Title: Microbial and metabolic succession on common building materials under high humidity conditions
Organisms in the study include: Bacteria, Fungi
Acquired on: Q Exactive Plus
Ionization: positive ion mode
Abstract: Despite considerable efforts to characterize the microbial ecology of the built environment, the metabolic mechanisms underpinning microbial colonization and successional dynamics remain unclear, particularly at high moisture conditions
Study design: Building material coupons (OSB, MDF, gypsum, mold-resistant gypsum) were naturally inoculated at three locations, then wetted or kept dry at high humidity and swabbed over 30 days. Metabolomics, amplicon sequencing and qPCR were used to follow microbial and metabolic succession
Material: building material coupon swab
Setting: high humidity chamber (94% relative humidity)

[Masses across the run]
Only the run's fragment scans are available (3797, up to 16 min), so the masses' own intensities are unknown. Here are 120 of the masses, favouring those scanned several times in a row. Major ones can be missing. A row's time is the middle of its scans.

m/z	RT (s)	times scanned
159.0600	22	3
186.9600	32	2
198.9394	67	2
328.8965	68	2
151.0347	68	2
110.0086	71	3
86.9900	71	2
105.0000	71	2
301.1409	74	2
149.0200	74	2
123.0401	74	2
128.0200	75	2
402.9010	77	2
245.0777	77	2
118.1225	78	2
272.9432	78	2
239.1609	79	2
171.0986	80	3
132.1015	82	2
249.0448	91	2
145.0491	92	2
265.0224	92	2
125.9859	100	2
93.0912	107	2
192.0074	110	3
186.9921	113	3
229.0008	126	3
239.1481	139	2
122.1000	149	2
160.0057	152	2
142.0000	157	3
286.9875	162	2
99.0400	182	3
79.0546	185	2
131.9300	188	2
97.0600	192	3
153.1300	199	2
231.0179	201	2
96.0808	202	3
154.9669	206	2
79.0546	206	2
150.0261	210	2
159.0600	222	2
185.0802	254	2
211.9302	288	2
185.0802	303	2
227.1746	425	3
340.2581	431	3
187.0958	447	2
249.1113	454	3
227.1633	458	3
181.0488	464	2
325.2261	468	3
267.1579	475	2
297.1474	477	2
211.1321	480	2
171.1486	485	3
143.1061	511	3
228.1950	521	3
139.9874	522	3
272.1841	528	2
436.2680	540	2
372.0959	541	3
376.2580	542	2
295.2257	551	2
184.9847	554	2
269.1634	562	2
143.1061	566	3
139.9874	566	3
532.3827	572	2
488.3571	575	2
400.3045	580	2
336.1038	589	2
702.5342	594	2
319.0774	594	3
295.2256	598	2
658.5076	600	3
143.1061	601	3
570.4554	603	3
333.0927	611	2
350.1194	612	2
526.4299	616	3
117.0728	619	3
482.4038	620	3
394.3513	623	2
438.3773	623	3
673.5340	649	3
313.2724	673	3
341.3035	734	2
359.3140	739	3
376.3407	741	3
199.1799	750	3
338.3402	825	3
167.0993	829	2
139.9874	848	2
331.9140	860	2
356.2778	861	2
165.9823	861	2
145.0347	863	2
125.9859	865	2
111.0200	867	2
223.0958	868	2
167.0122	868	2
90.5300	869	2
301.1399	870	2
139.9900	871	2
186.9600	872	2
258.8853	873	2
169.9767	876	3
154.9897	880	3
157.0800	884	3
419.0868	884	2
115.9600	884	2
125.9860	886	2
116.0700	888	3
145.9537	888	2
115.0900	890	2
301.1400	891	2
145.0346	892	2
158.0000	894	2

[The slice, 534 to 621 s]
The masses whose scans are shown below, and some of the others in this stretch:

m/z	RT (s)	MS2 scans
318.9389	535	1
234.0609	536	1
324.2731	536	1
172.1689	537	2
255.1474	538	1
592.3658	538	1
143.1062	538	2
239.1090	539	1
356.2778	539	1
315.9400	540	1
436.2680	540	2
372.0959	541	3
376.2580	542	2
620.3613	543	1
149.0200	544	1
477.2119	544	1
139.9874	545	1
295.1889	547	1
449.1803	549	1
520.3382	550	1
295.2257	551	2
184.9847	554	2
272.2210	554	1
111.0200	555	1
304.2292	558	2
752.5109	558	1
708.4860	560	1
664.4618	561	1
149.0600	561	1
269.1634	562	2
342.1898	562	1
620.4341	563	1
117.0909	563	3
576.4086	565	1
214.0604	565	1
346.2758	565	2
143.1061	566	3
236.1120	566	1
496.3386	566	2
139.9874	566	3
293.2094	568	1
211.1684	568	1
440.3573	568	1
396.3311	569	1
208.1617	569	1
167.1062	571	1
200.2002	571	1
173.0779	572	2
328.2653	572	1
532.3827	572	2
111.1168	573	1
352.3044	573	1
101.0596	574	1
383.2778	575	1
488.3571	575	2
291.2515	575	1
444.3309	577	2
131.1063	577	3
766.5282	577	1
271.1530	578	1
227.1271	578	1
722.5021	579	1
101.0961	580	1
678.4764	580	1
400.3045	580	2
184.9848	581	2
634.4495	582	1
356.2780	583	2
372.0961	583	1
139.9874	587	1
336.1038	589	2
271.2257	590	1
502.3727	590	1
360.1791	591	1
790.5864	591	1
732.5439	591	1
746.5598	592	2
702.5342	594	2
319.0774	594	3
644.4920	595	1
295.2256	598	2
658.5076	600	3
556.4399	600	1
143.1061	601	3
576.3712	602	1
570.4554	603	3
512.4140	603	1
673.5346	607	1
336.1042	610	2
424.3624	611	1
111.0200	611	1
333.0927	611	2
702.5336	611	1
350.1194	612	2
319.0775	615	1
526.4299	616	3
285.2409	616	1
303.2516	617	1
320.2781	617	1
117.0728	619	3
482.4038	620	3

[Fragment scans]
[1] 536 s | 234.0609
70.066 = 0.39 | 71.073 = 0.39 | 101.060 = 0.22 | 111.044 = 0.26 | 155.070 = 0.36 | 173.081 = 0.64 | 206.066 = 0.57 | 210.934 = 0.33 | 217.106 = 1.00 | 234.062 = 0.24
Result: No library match. No formula scored well. Precursor loses CO to 206.066. Fragments with one fitting formula: 101.060 C5H9O2+, 70.066 C4H8N+. Commonly read as 70.066 (proline immonium), though other structures fit.

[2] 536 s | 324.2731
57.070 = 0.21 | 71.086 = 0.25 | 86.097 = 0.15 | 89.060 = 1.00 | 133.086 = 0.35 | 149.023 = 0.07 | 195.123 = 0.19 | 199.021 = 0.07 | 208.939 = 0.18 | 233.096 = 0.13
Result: Likely formula C16H34O5 ([M+NH4]+, ion C16H38NO5+). Class: Organooxygen compounds.
Structure candidates for C16H34O5 [M+NH4]+, most likely first: CCCCCCCCOCCOCCOCCOCCO: 0.41; 2-[2-[2-(2-octan-3-yloxyethoxy)ethoxy]ethoxy]ethanol, CCCCCC(CC)OCCOCCOCCOCCO: 0.12; 2-[2-[2-(2-octan-2-yloxyethoxy)ethoxy]ethoxy]ethanol, CCCCCCC(C)OCCOCCOCCOCCO: 0.04; 2-[2-[2-[2-(3-methylheptoxy)ethoxy]ethoxy]ethoxy]ethanol, CCCCC(C)CCOCCOCCOCCOCCO: 0.04; other: 0.39
Peak assignments: 57.070 C4H9+; 71.086 C5H11+; 89.060 C4H9O2+; 133.086 C6H13O3+; 195.123 C8H19O5+

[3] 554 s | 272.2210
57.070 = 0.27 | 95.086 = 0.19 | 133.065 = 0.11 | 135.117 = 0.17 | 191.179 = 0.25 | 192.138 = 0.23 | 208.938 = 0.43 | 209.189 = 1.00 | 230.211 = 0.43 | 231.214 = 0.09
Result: Composition C15H30NO3+; not identified further.
Peak assignments: 57.070 C4H9+; 95.086 C7H11+; 133.065 C9H9O+; 135.117 C10H15+; 191.179 C14H23+; 192.138 C12H18NO+; 209.189 C14H25O+ (CH5NO2 lost); 230.211 C13H28NO2+ (C2H2O lost)

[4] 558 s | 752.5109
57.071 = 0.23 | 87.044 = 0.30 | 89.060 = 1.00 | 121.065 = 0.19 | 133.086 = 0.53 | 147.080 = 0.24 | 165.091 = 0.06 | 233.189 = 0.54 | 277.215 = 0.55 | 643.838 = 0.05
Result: [M+NH4]+ of C38H70O13, probably CC(C)(C)CC(C)(C)c1ccc(OCCOCCOCCOCCOCCOCCOCCOCCOCCOCCOCCOCCO)cc1.
Structure candidates for C38H70O13 [M+NH4]+, most likely first: CC(C)(C)CC(C)(C)c1ccc(OCCOCCOCCOCCOCCOCCOCCOCCOCCOCCOCCOCCO)cc1: 0.74; CCCCCCCCc1ccc(OCCOCCOCCOCCOCCOCCOCCOCCOCCOCCOCCOCCO)cc1: 0.04; other: 0.22
Peak assignments: 57.071 C4H9+; 87.044 C4H7O2+; 89.060 C4H9O2+; 121.065 C8H9O+; 133.086 C6H13O3+; 147.080 C10H11O+; 165.091 C10H13O2+; 233.189 C16H25O+; 277.215 C18H29O2+

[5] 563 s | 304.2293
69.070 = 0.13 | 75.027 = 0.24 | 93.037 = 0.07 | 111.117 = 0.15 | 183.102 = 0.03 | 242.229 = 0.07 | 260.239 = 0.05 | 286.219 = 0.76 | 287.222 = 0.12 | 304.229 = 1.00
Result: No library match. Tentative formulas, best first: C16H34NO2S+, score 0.51. Top candidate: [M+H]+ of C16H33NO2S. If C16H34NO2S+: assigned ions: 286.219 C16H32NOS+, 260.239 C15H34NS+, 111.117 C8H15+, 93.037 C3H9OS+, 75.027 C3H7S+, 69.070 C5H9+. Precursor loses H2O to 286.219.

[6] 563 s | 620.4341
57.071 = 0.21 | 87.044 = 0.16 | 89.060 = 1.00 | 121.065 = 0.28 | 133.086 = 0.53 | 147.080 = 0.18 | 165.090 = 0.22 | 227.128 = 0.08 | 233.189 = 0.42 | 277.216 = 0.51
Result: Tentatively CCCCCCCCc1ccc(OCCOCCOCCOCCOCCOCCOCCOCCOCCO)cc1 or a related isomer (C32H58O10, [M+NH4]+).
Peak assignments: 57.071 C4H9+; 87.044 C4H7O2+; 89.060 C4H9O2+; 121.065 C8H9O+; 133.086 C6H13O3+; 147.080 C10H11O+; 165.090 C10H13O2+; 227.128 C12H19O4+; 233.189 C16H25O+; 277.216 C18H29O2+

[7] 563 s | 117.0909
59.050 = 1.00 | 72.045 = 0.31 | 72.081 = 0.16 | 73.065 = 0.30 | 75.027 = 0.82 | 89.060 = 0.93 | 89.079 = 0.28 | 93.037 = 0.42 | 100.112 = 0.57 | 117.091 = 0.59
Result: Composition C6H13O2+; not identified further. Possibly formed in the source.

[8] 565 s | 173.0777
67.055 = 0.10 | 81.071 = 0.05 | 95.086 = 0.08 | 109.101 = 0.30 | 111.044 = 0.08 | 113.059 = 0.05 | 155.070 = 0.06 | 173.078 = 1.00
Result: Best ion formula, uncertain: C6H14NaO4+.

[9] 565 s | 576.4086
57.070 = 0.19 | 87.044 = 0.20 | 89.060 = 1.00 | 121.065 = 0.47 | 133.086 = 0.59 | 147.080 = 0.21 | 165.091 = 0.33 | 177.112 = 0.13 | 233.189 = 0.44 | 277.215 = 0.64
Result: [M+NH4]+ of C30H54O9; best candidate, uncertain: Anapoe-X-114, CC(C)(C)CC(C)(C)c1ccc(OCCOCCOCCOCCOCCOCCOCCOCCO)cc1.
Structure candidates for C30H54O9 [M+NH4]+, most likely first: Anapoe-X-114, CC(C)(C)CC(C)(C)c1ccc(OCCOCCOCCOCCOCCOCCOCCOCCO)cc1: 0.52; CCCCCCCCc1ccc(OCCOCCOCCOCCOCCOCCOCCOCCO)cc1: 0.11; other: 0.37
Peak assignments: 57.070 C4H9+; 87.044 C4H7O2+; 89.060 C4H9O2+; 121.065 C8H9O+; 133.086 C6H13O3+; 147.080 C10H11O+; 165.091 C10H13O2+; 177.112 C8H17O4+; 233.189 C16H25O+; 277.215 C18H29O2+

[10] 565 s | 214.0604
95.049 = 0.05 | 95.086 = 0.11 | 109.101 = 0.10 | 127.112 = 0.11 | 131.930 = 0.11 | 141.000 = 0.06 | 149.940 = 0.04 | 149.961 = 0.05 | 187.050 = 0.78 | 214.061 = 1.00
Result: Likely formula C11H7N3O2 ([M+H]+, ion C11H8N3O2+).
Peak assignments: 187.050 C10H7N2O2+ (HCN lost); 214.061 C11H8N3O2+ precursor

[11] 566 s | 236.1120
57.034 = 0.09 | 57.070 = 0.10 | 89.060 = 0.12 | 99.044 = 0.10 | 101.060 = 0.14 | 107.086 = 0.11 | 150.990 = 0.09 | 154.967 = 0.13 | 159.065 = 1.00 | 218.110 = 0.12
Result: [M+NH4]+ of C9H14O6; best candidate, uncertain: triacetin, CC(=O)OCC(COC(C)=O)OC(C)=O. Class: Carboxylic acids and derivatives.
Structure candidates for C9H14O6 [M+NH4]+, most likely first: triacetin, CC(=O)OCC(COC(C)=O)OC(C)=O: 0.70; 1,1-diacetyloxypropan-2-yl acetate, CC(=O)OC(C)C(OC(C)=O)OC(C)=O: 0.06; other: 0.24
Peak assignments: 57.034 C3H5O+; 57.070 C4H9+; 89.060 C4H9O2+; 99.044 C5H7O2+; 101.060 C5H9O2+; 107.086 C8H11+; 159.065 C7H11O4+ (C2H7NO2 lost)

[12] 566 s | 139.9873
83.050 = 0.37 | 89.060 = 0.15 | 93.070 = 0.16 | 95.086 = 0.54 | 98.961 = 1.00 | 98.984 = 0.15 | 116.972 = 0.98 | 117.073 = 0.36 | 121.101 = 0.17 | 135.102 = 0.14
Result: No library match. No formula scored well.

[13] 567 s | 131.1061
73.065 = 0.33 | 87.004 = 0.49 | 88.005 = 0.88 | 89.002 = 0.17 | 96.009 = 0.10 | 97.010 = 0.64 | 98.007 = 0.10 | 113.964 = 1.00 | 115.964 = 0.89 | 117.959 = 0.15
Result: Likely formula C7H14O2 ([M+H]+, ion C7H15O2+). Much of the strong signal is not assigned to this ion.

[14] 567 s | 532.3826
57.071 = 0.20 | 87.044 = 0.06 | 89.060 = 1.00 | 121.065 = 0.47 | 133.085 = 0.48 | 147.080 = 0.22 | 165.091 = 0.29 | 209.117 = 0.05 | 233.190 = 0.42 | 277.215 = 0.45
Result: [M+NH4]+ of C28H50O8, probably CC(C)(C)CC(C)(C)c1ccc(OCCOCCOCCOCCOCCOCCOCCO)cc1. Class: Benzene and substituted derivatives.
Structure candidates for C28H50O8 [M+NH4]+, most likely first: CC(C)(C)CC(C)(C)c1ccc(OCCOCCOCCOCCOCCOCCOCCO)cc1: 0.78; other: 0.22
Peak assignments: 57.071 C4H9+; 87.044 C4H7O2+; 121.065 C8H9O+; 147.080 C10H11O+; 165.091 C10H13O2+; 209.117 C12H17O3+; 233.190 C16H25O+; 277.215 C18H29O2+

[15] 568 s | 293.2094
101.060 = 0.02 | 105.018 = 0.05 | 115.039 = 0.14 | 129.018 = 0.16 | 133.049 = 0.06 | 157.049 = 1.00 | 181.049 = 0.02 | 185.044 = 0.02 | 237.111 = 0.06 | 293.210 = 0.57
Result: Best ion formula, uncertain: C18H29O3+. A better scan would help confirm this. Much of the strong signal is not assigned to this ion.

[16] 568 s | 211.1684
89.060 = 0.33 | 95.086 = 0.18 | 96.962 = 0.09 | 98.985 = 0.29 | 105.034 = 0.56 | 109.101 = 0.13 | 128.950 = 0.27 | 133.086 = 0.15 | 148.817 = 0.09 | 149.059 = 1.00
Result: Likely formula C13H22O2 ([M+H]+, ion C13H23O2+). Much of the strong signal is not assigned to this ion.

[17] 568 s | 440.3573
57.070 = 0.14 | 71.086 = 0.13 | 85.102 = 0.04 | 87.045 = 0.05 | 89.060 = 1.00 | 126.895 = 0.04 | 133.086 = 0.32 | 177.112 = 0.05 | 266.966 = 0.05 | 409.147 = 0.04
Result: Tentatively CCCCCCCCCCOCCOCCOCCOCCOCCOCCO or a related isomer (C22H46O7, [M+NH4]+). Class: Organooxygen compounds.
Peak assignments: 57.070 C4H9+; 71.086 C5H11+; 85.102 C6H13+; 87.045 C4H7O2+; 89.060 C4H9O2+; 133.086 C6H13O3+; 177.112 C8H17O4+

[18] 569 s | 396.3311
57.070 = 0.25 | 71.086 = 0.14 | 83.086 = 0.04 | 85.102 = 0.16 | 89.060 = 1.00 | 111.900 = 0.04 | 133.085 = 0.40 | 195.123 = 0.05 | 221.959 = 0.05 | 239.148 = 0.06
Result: Tentatively 2-[2-[2-[2-(2-decoxyethoxy)ethoxy]ethoxy]ethoxy]ethanol, CCCCCCCCCCOCCOCCOCCOCCOCCO or a related isomer (C20H42O6, [M+NH4]+).
Peak assignments: 57.070 C4H9+; 71.086 C5H11+; 83.086 C6H11+; 85.102 C6H13+; 89.060 C4H9O2+; 133.085 C6H13O3+; 195.123 C8H19O5+; 239.148 C10H23O6+

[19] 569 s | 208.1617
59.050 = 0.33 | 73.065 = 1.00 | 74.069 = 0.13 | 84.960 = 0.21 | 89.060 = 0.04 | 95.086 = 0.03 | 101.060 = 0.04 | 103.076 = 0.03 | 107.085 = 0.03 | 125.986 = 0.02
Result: Likely formula C10H22O4 ([M+H]+, ion C10H23O4+). Class: Organooxygen compounds. The selected precursor is its M+1 isotope peak.

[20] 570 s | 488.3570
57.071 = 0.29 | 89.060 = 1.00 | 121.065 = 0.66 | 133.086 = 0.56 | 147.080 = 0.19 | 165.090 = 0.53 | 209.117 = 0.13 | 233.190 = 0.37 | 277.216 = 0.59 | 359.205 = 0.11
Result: [M+NH4]+ of C26H46O7, probably CC(C)(C)CC(C)(C)c1ccc(OCCOCCOCCOCCOCCOCCO)cc1. Class: Benzene and substituted derivatives.
Structure candidates for C26H46O7 [M+NH4]+, most likely first: CC(C)(C)CC(C)(C)c1ccc(OCCOCCOCCOCCOCCOCCO)cc1: 0.77; other: 0.23
Peak assignments: 57.071 C4H9+; 121.065 C8H9O+; 147.080 C10H11O+; 165.090 C10H13O2+; 209.117 C12H17O3+; 233.190 C16H25O+; 359.205 C18H31O7+

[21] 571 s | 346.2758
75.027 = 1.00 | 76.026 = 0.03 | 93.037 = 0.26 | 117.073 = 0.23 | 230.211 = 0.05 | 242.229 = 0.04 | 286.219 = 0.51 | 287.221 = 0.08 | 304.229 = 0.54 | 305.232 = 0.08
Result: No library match. Tentative formulas, best first: C19H40NO2S+, score 0.18. Precursor loses C3H6 to 304.229.

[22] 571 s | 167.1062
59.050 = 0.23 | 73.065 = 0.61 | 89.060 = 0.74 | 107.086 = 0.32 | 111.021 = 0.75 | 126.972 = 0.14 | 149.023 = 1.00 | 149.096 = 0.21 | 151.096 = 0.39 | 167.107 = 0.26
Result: Composition C10H15O2+; not identified further.

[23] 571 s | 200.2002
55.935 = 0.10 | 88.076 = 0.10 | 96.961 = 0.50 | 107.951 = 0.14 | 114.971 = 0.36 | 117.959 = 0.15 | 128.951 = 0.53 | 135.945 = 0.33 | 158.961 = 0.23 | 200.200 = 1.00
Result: Likely formula C12H25NO ([M+H]+, ion C12H26NO+). Much of the strong signal is not assigned to this ion.

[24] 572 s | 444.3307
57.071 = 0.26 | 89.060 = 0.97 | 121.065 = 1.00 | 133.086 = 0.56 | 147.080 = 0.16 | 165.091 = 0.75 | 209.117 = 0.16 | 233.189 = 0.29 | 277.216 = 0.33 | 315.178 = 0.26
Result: [M+NH4]+ of C24H42O6, probably CC(C)(C)CC(C)(C)c1ccc(OCCOCCOCCOCCOCCO)cc1. Class: Benzene and substituted derivatives.
Structure candidates for C24H42O6 [M+NH4]+, most likely first: CC(C)(C)CC(C)(C)c1ccc(OCCOCCOCCOCCOCCO)cc1: 0.75; other: 0.25
Peak assignments: 57.071 C4H9+; 121.065 C8H9O+; 147.080 C10H11O+; 165.091 C10H13O2+; 209.117 C12H17O3+; 233.189 C16H25O+

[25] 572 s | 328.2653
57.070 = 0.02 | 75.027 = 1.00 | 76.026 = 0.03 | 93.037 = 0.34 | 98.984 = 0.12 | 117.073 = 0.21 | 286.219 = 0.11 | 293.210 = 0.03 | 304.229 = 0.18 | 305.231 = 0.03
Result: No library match. Tentative formulas, best first: C19H38NOS+, score 0.46. Precursor loses C3H6 to 286.219.

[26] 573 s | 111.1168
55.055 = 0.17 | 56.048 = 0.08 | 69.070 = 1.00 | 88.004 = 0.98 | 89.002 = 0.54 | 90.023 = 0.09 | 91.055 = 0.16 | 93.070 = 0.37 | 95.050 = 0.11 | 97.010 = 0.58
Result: Composition C8H15+; not identified further. Possibly formed in the source.

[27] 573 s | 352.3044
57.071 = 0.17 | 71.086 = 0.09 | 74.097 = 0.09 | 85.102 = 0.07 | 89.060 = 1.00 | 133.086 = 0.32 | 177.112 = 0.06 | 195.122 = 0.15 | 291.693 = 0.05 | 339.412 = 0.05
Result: Tentatively 2-[2-[2-(2-decoxyethoxy)ethoxy]ethoxy]ethanol, CCCCCCCCCCOCCOCCOCCOCCO or a related isomer (C18H38O5, [M+NH4]+). Class: Organooxygen compounds.
Peak assignments: 57.071 C4H9+; 71.086 C5H11+; 85.102 C6H13+; 195.122 C8H19O5+

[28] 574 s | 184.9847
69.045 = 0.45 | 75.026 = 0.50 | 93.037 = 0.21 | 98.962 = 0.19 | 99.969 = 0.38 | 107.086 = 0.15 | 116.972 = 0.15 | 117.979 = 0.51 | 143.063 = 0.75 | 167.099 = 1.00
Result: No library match. No formula scored well.

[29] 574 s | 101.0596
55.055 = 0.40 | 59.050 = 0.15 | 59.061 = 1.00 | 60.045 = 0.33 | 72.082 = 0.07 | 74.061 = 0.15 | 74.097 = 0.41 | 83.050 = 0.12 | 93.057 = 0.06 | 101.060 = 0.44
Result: Composition C5H9O2+; not identified further. Possibly formed in the source. Much of the strong signal is not assigned to this ion.

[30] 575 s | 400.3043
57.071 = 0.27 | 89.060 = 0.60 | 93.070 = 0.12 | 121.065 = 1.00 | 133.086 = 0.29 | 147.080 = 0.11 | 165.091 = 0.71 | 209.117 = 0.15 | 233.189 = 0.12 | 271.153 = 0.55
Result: [M+NH4]+ of C22H38O5, probably Triton X-45(n=4), CC(C)(C)CC(C)(C)c1ccc(OCCOCCOCCOCCO)cc1. Class: Benzene and substituted derivatives.
Structure candidates for C22H38O5 [M+NH4]+, most likely first: Triton X-45(n=4), CC(C)(C)CC(C)(C)c1ccc(OCCOCCOCCOCCO)cc1: 0.79; other: 0.21
Peak assignments: 57.071 C4H9+; 93.070 C7H9+; 121.065 C8H9O+; 147.080 C10H11O+; 165.091 C10H13O2+; 209.117 C12H17O3+; 271.153 C14H23O5+

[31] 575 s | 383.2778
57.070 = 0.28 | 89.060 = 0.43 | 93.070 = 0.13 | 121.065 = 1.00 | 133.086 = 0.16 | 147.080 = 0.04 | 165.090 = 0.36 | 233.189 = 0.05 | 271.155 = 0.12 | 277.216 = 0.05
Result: [M+H]+ of C22H38O5, probably Triton X-45(n=4), CC(C)(C)CC(C)(C)c1ccc(OCCOCCOCCOCCO)cc1. Class: Benzene and substituted derivatives.
Structure candidates for C22H38O5 [M+H]+, most likely first: Triton X-45(n=4), CC(C)(C)CC(C)(C)c1ccc(OCCOCCOCCOCCO)cc1: 0.76; other: 0.24
Peak assignments: 57.070 C4H9+; 93.070 C7H9+; 121.065 C8H9O+; 165.090 C10H13O2+; 233.189 C16H25O+; 271.155 C14H23O5+; 277.216 C18H29O2+

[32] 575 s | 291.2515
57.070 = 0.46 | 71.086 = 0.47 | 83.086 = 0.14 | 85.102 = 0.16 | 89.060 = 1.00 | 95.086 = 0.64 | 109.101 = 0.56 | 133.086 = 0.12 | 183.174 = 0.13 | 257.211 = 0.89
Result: Likely formula C16H34O4 ([M+H]+, ion C16H35O4+).
Structure candidates for C16H34O4 [M+H]+, most likely first: 2-[2-(2-decoxyethoxy)ethoxy]ethanol, CCCCCCCCCCOCCOCCOCCO: 0.24; Luperox 101, CC(C)(C)OOC(C)(C)CCC(C)(C)OOC(C)(C)C: 0.08; other: 0.68
Peak assignments: 57.070 C4H9+; 71.086 C5H11+; 83.086 C6H11+; 85.102 C6H13+; 95.086 C7H11+; 109.101 C8H13+; 257.211 C15H29O3+

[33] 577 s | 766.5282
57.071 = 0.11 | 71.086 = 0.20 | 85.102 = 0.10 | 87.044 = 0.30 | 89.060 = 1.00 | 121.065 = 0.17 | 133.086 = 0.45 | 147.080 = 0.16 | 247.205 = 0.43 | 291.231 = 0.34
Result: Tentatively CCCCCCCCCc1ccc(OCCOCCOCCOCCOCCOCCOCCOCCOCCOCCOCCOCCO)cc1 or a related isomer (C39H72O13, [M+NH4]+).
Structure candidates for C39H72O13 [M+NH4]+, most likely first: CCCCCCCCCc1ccc(OCCOCCOCCOCCOCCOCCOCCOCCOCCOCCOCCOCCO)cc1: 0.33; CCCCCCC(C)(C)c1ccc(OCCOCCOCCOCCOCCOCCOCCOCCOCCOCCOCCOCCO)cc1: 0.04; other: 0.63
Peak assignments: 57.071 C4H9+; 71.086 C5H11+; 85.102 C6H13+; 87.044 C4H7O2+; 89.060 C4H9O2+; 121.065 C8H9O+; 133.086 C6H13O3+; 147.080 C10H11O+; 247.205 C17H27O+; 291.231 C19H31O2+

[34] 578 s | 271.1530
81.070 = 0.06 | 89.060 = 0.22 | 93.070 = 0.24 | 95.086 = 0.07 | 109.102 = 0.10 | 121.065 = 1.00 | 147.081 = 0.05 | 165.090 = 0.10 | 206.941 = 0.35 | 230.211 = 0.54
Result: Tentatively 2-[2-[2-(2-phenoxyethoxy)ethoxy]ethoxy]ethanol, OCCOCCOCCOCCOc1ccccc1 or a related isomer (C14H22O5, [M+H]+).
Structure candidates for C14H22O5 [M+H]+, most likely first: 2-[2-[2-(2-phenoxyethoxy)ethoxy]ethoxy]ethanol, OCCOCCOCCOCCOc1ccccc1: 0.36; 2,5,8,11,14-pentaoxabicyclo[13.4.0]nonadeca-16,18-diene, C1=CC2OCCOCCOCCOCCOC2C=C1: 0.09; other: 0.55
Peak assignments: 81.070 C6H9+; 89.060 C4H9O2+; 93.070 C7H9+; 95.086 C7H11+; 109.102 C8H13+; 121.065 C8H9O+; 147.081 C10H11O+; 165.090 C10H13O2+

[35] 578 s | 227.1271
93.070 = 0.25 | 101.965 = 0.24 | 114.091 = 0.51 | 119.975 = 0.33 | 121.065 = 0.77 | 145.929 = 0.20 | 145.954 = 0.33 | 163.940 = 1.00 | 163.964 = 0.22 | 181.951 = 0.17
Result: Composition C12H19O4+; not identified further. A better scan would help confirm this. Much of the strong signal is not assigned to this ion.

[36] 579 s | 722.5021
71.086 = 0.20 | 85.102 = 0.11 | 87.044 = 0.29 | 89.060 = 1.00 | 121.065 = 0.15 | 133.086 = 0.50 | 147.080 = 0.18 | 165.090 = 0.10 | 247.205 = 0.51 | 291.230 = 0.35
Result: Tentatively CCCCCCCCCc1ccc(OCCOCCOCCOCCOCCOCCOCCOCCOCCOCCOCCO)cc1 or a related isomer (C37H68O12, [M+NH4]+). Class: Phenol ethers.
Structure candidates for C37H68O12 [M+NH4]+, most likely first: CCCCCCCCCc1ccc(OCCOCCOCCOCCOCCOCCOCCOCCOCCOCCOCCO)cc1: 0.37; CCCCCCC(C)(C)c1ccc(OCCOCCOCCOCCOCCOCCOCCOCCOCCOCCOCCO)cc1: 0.11; CCC(C)CCC(CC)c1ccc(OCCOCCOCCOCCOCCOCCOCCOCCOCCOCCOCCO)cc1: 0.06; other: 0.46
Peak assignments: 71.086 C5H11+; 85.102 C6H13+; 87.044 C4H7O2+; 89.060 C4H9O2+; 121.065 C8H9O+; 133.086 C6H13O3+; 147.080 C10H11O+; 165.090 C10H13O2+; 247.205 C17H27O+; 291.230 C19H31O2+

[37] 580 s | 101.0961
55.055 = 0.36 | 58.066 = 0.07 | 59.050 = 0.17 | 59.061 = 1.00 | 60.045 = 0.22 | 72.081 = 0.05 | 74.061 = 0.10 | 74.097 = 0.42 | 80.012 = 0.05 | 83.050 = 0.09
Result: Likely formula C6H12O ([M+H]+, ion C6H13O+). Much of the strong signal is not assigned to this ion.

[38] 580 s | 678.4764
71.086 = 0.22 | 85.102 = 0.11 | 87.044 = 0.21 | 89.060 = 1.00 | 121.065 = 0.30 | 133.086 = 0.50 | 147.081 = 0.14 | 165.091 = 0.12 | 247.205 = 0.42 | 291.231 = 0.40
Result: Likely formula C35H64O11 ([M+NH4]+, ion C35H68NO11+). Class: Phenol ethers.
Structure candidates for C35H64O11 [M+NH4]+, most likely first: CCCCCCCCCc1ccc(OCCOCCOCCOCCOCCOCCOCCOCCOCCOCCO)cc1: 0.29; CCCCCCC(C)(C)c1ccc(OCCOCCOCCOCCOCCOCCOCCOCCOCCOCCO)cc1: 0.14; CC(C)C(C)CC(C)(C)c1ccc(OCCOCCOCCOCCOCCOCCOCCOCCOCCOCCO)cc1: 0.06; CC(C)CCCCCCc1ccc(OCCOCCOCCOCCOCCOCCOCCOCCOCCOCCO)cc1: 0.03; other: 0.48
Peak assignments: 71.086 C5H11+; 85.102 C6H13+; 87.044 C4H7O2+; 89.060 C4H9O2+; 121.065 C8H9O+; 133.086 C6H13O3+; 147.081 C10H11O+; 165.091 C10H13O2+; 247.205 C17H27O+; 291.231 C19H31O2+

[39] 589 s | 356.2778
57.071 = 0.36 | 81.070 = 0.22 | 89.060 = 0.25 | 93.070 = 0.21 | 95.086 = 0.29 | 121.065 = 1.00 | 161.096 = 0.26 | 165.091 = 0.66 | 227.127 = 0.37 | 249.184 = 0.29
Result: Likely formula C20H34O4 ([M+NH4]+, ion C20H38NO4+).
Structure candidates for C20H34O4 [M+NH4]+, most likely first: CC(C)(C)CC(C)(C)c1ccc(OCCOCCOCCO)cc1: 0.39; other: 0.61
Peak assignments: 57.071 C4H9+; 81.070 C6H9+; 93.070 C7H9+; 95.086 C7H11+; 121.065 C8H9O+; 161.096 C11H13O+; 165.091 C10H13O2+; 227.127 C12H19O4+

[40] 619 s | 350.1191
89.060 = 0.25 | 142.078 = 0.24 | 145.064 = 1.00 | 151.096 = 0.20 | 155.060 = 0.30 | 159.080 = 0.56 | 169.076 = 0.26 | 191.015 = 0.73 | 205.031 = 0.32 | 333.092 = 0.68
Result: Likely formula C21H16O2S ([M+NH4]+, ion C21H20NO2S+). Class: Naphthalenes.
Structure candidates for C21H16O2S [M+NH4]+, most likely first: Cc1ccc(S(=O)(=O)c2cccc3ccccc23)c2ccccc12 (in silico): 0.08; Cc1ccc2cc(S(=O)(=O)c3ccc4ccccc4c3)ccc2c1 (in silico): 0.06; other: 0.86
Peak assignments: 142.078 C11H10+•; 145.064 C10H9O+; 159.080 C11H11O+; 191.015 C10H7O2S+; 205.031 C11H9O2S+; 333.092 C21H17O2S+ (NH3 lost)

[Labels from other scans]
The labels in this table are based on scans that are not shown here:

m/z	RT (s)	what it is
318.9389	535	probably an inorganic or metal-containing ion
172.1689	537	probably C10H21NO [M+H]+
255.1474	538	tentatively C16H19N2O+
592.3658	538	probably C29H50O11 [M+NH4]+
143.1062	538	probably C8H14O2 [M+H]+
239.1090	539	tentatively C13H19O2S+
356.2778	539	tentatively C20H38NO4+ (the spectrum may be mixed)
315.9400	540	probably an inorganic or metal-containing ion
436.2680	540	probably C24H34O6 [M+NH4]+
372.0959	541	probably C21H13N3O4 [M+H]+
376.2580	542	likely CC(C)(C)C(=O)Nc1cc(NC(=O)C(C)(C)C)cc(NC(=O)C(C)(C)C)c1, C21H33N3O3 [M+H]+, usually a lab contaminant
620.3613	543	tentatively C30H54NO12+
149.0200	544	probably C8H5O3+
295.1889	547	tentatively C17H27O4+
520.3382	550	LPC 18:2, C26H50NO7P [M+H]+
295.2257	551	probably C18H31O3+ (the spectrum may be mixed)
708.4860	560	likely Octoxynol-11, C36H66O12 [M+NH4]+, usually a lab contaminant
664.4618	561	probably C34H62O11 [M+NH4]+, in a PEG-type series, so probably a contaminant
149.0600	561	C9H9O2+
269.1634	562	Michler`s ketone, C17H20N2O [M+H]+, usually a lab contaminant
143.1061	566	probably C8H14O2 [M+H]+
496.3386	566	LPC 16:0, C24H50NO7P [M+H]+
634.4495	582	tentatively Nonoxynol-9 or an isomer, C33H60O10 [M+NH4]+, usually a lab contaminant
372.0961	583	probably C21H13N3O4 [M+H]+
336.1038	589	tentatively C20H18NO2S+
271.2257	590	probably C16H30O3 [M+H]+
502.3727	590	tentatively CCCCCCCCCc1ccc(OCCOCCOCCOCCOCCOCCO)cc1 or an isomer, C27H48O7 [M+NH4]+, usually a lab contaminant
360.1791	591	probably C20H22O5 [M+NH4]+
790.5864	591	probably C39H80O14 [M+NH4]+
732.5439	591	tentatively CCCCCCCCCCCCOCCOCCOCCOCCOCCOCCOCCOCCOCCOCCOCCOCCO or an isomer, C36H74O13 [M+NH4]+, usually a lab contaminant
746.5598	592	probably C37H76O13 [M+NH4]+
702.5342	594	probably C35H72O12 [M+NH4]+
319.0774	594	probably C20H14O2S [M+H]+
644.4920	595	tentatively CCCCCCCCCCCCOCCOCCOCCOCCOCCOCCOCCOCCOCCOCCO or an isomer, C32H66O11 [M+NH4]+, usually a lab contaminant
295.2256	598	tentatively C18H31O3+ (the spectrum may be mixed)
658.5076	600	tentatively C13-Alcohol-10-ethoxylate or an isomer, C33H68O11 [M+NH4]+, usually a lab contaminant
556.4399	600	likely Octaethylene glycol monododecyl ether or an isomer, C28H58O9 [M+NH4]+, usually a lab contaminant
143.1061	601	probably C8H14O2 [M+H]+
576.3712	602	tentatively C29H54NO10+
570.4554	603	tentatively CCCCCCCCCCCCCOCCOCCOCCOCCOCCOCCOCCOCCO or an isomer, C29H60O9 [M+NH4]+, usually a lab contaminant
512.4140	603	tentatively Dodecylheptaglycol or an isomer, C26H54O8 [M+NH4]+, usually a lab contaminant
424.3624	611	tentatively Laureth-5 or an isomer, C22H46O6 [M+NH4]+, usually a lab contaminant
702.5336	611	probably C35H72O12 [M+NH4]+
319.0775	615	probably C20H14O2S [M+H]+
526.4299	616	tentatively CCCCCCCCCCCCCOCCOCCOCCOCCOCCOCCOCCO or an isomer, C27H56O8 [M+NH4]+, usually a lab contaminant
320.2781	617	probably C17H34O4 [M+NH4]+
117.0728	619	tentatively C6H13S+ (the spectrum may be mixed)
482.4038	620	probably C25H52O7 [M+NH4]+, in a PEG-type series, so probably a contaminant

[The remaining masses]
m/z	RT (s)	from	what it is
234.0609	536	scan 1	unlabelled
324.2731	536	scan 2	probably C16H34O5 [M+NH4]+
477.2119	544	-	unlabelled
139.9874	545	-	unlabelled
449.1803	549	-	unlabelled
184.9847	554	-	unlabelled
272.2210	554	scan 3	C15H30NO3+
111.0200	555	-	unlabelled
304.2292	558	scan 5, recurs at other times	unlabelled (perhaps background, or a peak's tail)
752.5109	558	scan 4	likely CC(C)(C)CC(C)(C)c1ccc(OCCOCCOCCOCCOCCOCCOCCOCCOCCOCCOCCOCCO)cc1, C38H70O13 [M+NH4]+, usually a lab contaminant
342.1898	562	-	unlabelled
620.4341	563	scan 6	tentatively CCCCCCCCc1ccc(OCCOCCOCCOCCOCCOCCOCCOCCOCCO)cc1 or an isomer, C32H58O10 [M+NH4]+, usually a lab contaminant
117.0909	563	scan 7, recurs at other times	probably C6H13O2+ (perhaps background, or a peak's tail)
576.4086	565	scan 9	tentatively Anapoe-X-114, C30H54O9 [M+NH4]+, usually a lab contaminant
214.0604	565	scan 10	probably C11H7N3O2 [M+H]+
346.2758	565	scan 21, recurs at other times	unlabelled (perhaps background, or a peak's tail)
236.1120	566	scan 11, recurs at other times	tentatively triacetin, C9H14O6 [M+NH4]+ (perhaps background, or a peak's tail)
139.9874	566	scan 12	unlabelled
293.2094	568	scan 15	tentatively C18H29O3+ (the spectrum may be mixed)
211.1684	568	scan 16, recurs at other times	probably C13H22O2 [M+H]+ (the spectrum may be mixed) (perhaps background, or a peak's tail)
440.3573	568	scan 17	tentatively CCCCCCCCCCOCCOCCOCCOCCOCCOCCO or an isomer, C22H46O7 [M+NH4]+, usually a lab contaminant
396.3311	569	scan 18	tentatively 2-[2-[2-[2-(2-decoxyethoxy)ethoxy]ethoxy]ethoxy]ethanol or an isomer, C20H42O6 [M+NH4]+, usually a lab contaminant
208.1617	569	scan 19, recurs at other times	perhaps an isotope peak of C10H23O4+ (perhaps background, or a peak's tail)
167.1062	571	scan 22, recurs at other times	probably C10H15O2+ (perhaps background, or a peak's tail)
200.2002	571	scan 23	probably C12H25NO [M+H]+ (the spectrum may be mixed)
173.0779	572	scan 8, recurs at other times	tentatively C6H14NaO4+ (perhaps background, or a peak's tail)
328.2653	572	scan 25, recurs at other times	unlabelled (perhaps background, or a peak's tail)
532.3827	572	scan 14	likely CC(C)(C)CC(C)(C)c1ccc(OCCOCCOCCOCCOCCOCCOCCO)cc1, C28H50O8 [M+NH4]+, usually a lab contaminant
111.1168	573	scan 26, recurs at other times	probably C8H15+ (perhaps background, or a peak's tail)
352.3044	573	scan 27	tentatively 2-[2-[2-(2-decoxyethoxy)ethoxy]ethoxy]ethanol or an isomer, C18H38O5 [M+NH4]+, usually a lab contaminant
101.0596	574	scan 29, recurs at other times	probably C5H9O2+ (the spectrum may be mixed) (perhaps background, or a peak's tail)
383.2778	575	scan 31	likely Triton X-45(n=4), C22H38O5 [M+H]+, usually a lab contaminant
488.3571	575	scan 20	likely CC(C)(C)CC(C)(C)c1ccc(OCCOCCOCCOCCOCCOCCO)cc1, C26H46O7 [M+NH4]+, usually a lab contaminant
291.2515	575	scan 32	probably C16H34O4 [M+H]+
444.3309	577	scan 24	likely CC(C)(C)CC(C)(C)c1ccc(OCCOCCOCCOCCOCCO)cc1, C24H42O6 [M+NH4]+, usually a lab contaminant
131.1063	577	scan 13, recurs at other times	probably C7H14O2 [M+H]+ (the spectrum may be mixed) (perhaps background, or a peak's tail)
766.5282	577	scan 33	tentatively CCCCCCCCCc1ccc(OCCOCCOCCOCCOCCOCCOCCOCCOCCOCCOCCOCCO)cc1 or an isomer, C39H72O13 [M+NH4]+, usually a lab contaminant
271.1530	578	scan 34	tentatively 2-[2-[2-(2-phenoxyethoxy)ethoxy]ethoxy]ethanol or an isomer, C14H22O5 [M+H]+, usually a lab contaminant
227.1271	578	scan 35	probably C12H19O4+ (the spectrum may be mixed)
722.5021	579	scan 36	tentatively CCCCCCCCCc1ccc(OCCOCCOCCOCCOCCOCCOCCOCCOCCOCCOCCO)cc1 or an isomer, C37H68O12 [M+NH4]+, usually a lab contaminant
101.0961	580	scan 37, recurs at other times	probably C6H12O [M+H]+ (the spectrum may be mixed) (perhaps background, or a peak's tail)
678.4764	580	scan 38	probably C35H64O11 [M+NH4]+
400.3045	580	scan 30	likely Triton X-45(n=4), C22H38O5 [M+NH4]+, usually a lab contaminant
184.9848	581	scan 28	unlabelled
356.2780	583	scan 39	probably C20H34O4 [M+NH4]+, in a PEG-type series, so probably a contaminant
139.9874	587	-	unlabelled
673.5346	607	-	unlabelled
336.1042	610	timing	probably [M+NH4]+ of the molecule that gives 319.0775 (C20H14O2S)
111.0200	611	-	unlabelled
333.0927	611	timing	probably [M+H]+ of the molecule that gives 350.1194 (C21H16O2S)
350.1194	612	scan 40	probably C21H16O2S [M+NH4]+
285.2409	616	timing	probably [M+H-H2O]+ of the molecule that gives 320.2781 (C17H34O4)
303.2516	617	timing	probably [M+H]+ of the molecule that gives 320.2781 (C17H34O4)

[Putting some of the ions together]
- At 612 s, 2 masses probably come from one molecule, C21H16O2S: 350.1194 [M+NH4]+ and 333.0927 [M+H]+.
- At 615 s, 2 masses probably come from one molecule, C20H14O2S: 319.0775 [M+H]+ and 336.1042 [M+NH4]+.
- At 617 s, 3 masses probably come from one molecule, C17H34O4: 320.2781 [M+NH4]+, 303.2516 [M+H]+ and 285.2409 [M+H-H2O]+.